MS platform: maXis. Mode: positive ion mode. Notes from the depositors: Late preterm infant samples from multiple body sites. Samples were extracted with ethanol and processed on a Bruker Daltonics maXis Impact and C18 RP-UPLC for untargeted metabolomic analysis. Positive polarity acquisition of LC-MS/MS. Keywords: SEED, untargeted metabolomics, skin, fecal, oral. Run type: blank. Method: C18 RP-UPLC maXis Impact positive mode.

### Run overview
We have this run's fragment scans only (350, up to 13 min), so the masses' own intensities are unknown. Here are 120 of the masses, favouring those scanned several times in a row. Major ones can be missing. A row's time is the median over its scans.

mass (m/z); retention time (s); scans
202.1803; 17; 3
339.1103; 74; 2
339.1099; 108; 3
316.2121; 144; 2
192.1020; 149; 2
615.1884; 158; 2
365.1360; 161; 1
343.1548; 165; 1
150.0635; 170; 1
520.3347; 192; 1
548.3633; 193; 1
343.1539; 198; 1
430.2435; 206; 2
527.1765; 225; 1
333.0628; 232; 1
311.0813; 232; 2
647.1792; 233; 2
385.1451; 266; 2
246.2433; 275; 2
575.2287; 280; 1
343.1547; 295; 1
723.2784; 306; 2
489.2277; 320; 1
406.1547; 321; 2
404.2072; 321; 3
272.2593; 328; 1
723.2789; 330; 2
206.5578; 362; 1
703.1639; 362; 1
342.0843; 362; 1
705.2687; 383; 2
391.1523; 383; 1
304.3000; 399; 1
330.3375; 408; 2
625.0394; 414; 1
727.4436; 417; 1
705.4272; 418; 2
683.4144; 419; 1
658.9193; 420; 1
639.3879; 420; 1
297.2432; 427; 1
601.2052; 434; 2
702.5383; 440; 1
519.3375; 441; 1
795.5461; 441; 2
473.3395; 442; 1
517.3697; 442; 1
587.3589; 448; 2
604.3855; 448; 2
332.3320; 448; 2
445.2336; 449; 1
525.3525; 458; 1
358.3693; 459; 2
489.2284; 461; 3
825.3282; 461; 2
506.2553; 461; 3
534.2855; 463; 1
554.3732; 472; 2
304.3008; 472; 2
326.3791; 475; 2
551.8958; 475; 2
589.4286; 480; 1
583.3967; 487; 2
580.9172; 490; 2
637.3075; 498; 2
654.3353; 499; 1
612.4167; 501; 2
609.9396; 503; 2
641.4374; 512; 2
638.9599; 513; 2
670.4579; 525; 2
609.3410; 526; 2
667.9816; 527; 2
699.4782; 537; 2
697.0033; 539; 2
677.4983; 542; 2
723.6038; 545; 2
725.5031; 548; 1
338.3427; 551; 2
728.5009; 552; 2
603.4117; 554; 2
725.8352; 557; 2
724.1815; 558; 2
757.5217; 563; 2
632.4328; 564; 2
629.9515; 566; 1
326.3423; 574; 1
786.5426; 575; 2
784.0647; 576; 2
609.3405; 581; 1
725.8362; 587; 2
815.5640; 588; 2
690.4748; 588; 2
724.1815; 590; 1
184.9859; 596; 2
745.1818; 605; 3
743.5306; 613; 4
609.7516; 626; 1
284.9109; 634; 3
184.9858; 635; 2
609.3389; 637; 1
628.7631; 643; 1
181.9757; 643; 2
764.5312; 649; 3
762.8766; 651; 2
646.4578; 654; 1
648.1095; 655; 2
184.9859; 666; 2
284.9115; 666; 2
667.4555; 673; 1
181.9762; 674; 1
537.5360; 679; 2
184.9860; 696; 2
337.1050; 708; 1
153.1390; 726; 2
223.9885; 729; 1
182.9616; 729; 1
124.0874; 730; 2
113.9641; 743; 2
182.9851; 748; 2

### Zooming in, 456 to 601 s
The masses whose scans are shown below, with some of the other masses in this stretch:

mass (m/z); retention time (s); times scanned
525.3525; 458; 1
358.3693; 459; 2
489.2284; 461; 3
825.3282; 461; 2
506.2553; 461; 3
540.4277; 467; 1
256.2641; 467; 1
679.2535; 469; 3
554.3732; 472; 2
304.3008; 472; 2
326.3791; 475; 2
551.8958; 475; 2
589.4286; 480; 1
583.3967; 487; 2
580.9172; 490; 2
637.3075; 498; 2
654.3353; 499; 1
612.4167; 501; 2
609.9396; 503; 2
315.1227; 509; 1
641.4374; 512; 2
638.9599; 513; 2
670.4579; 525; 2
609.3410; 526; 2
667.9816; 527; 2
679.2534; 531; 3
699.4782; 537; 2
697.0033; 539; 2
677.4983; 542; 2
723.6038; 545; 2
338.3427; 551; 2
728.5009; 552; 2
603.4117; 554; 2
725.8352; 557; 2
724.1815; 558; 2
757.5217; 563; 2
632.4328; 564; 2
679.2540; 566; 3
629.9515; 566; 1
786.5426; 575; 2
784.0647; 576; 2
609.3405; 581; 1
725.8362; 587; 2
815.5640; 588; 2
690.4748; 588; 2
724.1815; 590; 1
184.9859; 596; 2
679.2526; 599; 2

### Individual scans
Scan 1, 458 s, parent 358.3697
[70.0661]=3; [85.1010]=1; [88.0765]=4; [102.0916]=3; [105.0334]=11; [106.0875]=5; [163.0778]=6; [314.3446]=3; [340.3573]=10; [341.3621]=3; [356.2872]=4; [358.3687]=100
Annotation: Composition C22H48NO2+; not identified further.
Peak assignments: 85.1010: C6H13+; 314.3446: C20H44NO+ (loss of C2H4O); 340.3573: C22H46NO+ (loss of H2O); 358.3687: C22H48NO2+ precursor

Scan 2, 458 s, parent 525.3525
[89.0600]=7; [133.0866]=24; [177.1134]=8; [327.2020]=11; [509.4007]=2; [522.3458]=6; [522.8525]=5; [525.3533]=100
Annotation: Small ions: 89.0600 C4H9O2+. Formula candidates: C26H54O8P+, score 0.09. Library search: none.

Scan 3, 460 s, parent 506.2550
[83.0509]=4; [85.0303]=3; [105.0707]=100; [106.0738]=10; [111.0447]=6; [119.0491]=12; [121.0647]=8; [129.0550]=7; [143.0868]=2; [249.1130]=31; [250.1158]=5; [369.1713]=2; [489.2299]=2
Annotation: [M+NH4]+ of C30H32O6; a weak lead is Cc1ccc(C2OCC(C3OC(c4ccc(C)cc4)OC4COC(c5ccc(C)cc5)OC43)O2)cc1 or something close to it.
Possible structures for C30H32O6 [M+NH4]+ (probability): Cc1ccc(C2OCC(C3OC(c4ccc(C)cc4)OC4COC(c5ccc(C)cc5)OC43)O2)cc1: 0.19; none of these: 0.81
Peak assignments: 83.0509: C5H7O+; 105.0707: C8H9+; 111.0447: C6H7O2+; 119.0491: C8H7O+; 121.0647: C8H9O+; 129.0550: C6H9O3+; 249.1130: C14H17O4+

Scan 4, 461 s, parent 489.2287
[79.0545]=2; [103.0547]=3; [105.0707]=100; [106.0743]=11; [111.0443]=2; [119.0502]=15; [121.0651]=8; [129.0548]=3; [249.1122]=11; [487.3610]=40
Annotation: Appears at about the same time as scan 3, and together they fit one molecule, C30H32O6, as [M+NH4]+ there and [M+H]+ here. So this ion is probably C30H33O6+.
Peak assignments: 105.0707: C8H9+; 119.0502: C8H7O+; 121.0651: C8H9O+; 249.1122: C14H17O4+

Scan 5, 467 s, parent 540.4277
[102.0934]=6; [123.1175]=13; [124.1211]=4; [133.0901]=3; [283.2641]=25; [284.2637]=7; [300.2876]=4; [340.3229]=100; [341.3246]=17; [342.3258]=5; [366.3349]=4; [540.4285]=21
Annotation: C31H58NO6+; most likely C31H57NO6 as [M+H]+. No structure assigned. Likely class: Fatty Acyls.
Possible structures for C31H57NO6 [M+H]+ (probability): CCCCCCCCCCCCCCCC(=O)OCCN1C(C)(C)CC(OC(=O)CCC(=O)O)CC1(C)C (in silico): 0.23; none of these: 0.77
Peak assignments: 102.0934: C5H12NO+; 123.1175: C9H15+; 283.2641: C18H35O2+; 300.2876: C18H38NO2+; 340.3229: C21H42NO2+; 366.3349: C23H44NO2+ (loss of C8H14O4); 540.4285: C31H58NO6+ precursor

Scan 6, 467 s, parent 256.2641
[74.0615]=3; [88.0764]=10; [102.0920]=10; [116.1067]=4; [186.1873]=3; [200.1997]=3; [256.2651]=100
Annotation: [M+H]+ of C16H33NO; a weak lead is Palmitamide, CCCCCCCCCCCCCCCC(N)=O or something close to it.
Possible structures for C16H33NO [M+H]+ (probability): Palmitamide, CCCCCCCCCCCCCCCC(N)=O: 0.48; N-methylpentadecanamide, CCCCCCCCCCCCCCC(=O)NC: 0.05; none of these: 0.47
Peak assignments: 74.0615: C3H8NO+ (loss of C13H26); 88.0764: C4H10NO+ (loss of C12H24); 102.0920: C5H12NO+ (loss of C11H22); 116.1067: C6H14NO+ (loss of C10H20); 186.1873: C11H24NO+ (loss of C5H10); 200.1997: C12H26NO+ (loss of C4H8); 256.2651: C16H34NO+ precursor

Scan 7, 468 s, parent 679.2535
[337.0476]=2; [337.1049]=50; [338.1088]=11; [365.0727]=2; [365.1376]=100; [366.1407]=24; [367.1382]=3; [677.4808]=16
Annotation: Formula candidates: C40H39O10+, score 0.19. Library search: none.

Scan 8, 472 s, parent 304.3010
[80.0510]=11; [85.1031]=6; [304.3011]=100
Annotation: Composition C21H38N+; not identified further. Likely class: Pyridines and derivatives. This scan alone may not settle the call.
Peak assignments: 80.0510: C5H6N+; 85.1031: C6H13+; 304.3011: C21H38N+ precursor

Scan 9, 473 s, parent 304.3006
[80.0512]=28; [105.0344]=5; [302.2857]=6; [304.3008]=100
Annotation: Best ion formula, uncertain: C21H38N+. Likely class: Pyridines and derivatives.
Peak assignments: 80.0512: C5H6N+; 304.3008: C21H38N+ precursor

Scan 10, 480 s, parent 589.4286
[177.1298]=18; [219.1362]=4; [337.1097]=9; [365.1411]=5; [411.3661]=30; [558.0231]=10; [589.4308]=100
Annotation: Best ion formula, uncertain: C30H62NaO9+. This ion alone may not settle the call.

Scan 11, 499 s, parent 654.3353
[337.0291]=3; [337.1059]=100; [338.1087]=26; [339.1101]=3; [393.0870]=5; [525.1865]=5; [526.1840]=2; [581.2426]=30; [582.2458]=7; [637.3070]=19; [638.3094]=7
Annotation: Best ion formula, uncertain: C33H54NO8P2+.

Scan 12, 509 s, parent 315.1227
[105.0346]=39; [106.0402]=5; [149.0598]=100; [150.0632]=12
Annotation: Likely Diethylene glycol dibenzoate, O=C(OCCOCCOC(=O)c1ccccc1)c1ccccc1 or a close isomer (C18H18O5, [M+H]+).
Possible structures for C18H18O5 [M+H]+ (probability): Diethylene glycol dibenzoate, O=C(OCCOCCOC(=O)c1ccccc1)c1ccccc1: 0.42; none of these: 0.58
Peak assignments: 105.0346: C7H5O+; 149.0598: C9H9O2+ (loss of C9H10O3)

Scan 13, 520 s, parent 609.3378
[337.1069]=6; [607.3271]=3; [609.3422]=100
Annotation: Best ion formula, uncertain: C34H50NaO8+.
Peak assignments: 337.1069: C18H18NaO5+; 609.3422: C34H50NaO8+ precursor

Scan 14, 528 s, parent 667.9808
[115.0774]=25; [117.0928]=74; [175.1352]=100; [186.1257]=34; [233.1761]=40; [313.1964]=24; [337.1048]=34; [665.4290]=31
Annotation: Small ions: 117.0928 C6H13O2+, 115.0774 C6H11O2+. No confident formula. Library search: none.

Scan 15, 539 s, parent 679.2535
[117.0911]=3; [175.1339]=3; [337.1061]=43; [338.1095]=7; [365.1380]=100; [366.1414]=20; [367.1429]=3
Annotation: Formula candidates: C40H39O10+, score 0.14. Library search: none.

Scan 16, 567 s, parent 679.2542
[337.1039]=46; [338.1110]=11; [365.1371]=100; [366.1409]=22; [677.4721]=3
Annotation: Formula candidates: C40H39O10+, score 0.10. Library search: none.

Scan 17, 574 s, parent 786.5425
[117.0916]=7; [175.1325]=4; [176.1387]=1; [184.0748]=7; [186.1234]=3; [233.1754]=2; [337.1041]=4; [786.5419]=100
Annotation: Best ion formula, uncertain: C44H78NNaO7P+. This ion alone may not settle the call.
Peak assignments: 117.0916: C6H13O2+; 175.1325: C9H19O3+; 233.1754: C12H25O4+; 786.5419: C44H78NNaO7P+ precursor

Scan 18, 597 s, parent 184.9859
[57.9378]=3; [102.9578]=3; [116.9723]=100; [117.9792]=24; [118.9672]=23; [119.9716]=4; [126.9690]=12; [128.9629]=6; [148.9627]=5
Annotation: Reads as inorganic or metal-containing ion.

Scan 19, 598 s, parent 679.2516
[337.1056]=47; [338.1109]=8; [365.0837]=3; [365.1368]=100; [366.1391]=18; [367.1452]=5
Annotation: Formula candidates: C40H39O10+, score 0.14. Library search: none.

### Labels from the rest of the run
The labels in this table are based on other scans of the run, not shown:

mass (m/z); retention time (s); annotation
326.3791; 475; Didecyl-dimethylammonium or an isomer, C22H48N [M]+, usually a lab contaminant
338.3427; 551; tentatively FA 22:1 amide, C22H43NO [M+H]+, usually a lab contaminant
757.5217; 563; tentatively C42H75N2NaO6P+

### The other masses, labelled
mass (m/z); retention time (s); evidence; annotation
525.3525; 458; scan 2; not assigned
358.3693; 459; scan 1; C22H48NO2+
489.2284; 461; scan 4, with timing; probably [M+H]+ of the molecule that gives 506.2553 (C30H32O6), usually a lab contaminant
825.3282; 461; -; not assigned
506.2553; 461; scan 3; tentatively Cc1ccc(C2OCC(C3OC(c4ccc(C)cc4)OC4COC(c5ccc(C)cc5)OC43)O2)cc1 or an isomer, C30H32O6 [M+NH4]+, usually a lab contaminant
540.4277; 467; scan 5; probably C31H57NO6 [M+H]+
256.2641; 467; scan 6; tentatively Palmitamide or an isomer, C16H33NO [M+H]+, usually a lab contaminant
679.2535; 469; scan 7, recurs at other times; not assigned (perhaps background, or a peak's tail)
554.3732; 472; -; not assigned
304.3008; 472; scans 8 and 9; probably C21H38N+
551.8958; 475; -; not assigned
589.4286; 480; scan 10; tentatively C30H62NaO9+
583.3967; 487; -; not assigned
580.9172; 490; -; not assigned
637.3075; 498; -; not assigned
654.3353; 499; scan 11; tentatively C33H54NO8P2+
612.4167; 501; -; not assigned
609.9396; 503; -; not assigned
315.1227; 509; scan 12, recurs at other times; likely Diethylene glycol dibenzoate or an isomer, C18H18O5 [M+H]+, usually a lab contaminant (perhaps background, or a peak's tail)
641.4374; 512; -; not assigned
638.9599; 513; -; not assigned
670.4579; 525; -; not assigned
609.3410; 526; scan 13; tentatively C34H50NaO8+
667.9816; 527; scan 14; not assigned
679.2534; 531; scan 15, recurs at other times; not assigned (perhaps background, or a peak's tail)
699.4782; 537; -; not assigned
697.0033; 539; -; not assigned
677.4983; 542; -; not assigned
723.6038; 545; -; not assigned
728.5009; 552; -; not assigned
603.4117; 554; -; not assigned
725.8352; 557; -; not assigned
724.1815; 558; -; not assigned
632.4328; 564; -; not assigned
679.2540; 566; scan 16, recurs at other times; not assigned (perhaps background, or a peak's tail)
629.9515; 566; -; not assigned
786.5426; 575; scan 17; tentatively C44H78NNaO7P+
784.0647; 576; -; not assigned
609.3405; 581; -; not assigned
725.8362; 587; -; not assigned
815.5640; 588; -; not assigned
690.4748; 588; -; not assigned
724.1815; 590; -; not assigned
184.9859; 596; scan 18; probably an inorganic or metal-containing ion
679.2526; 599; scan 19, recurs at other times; not assigned (perhaps background, or a peak's tail)

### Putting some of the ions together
- At 461 s, 2 masses probably come from one molecule, tentatively Cc1ccc(C2OCC(C3OC(c4ccc(C)cc4)OC4COC(c5ccc(C)cc5)OC43)O2)cc1 or an isomer (C30H32O6), usually a lab contaminant: 506.2553 [M+NH4]+ and 489.2284 [M+H]+.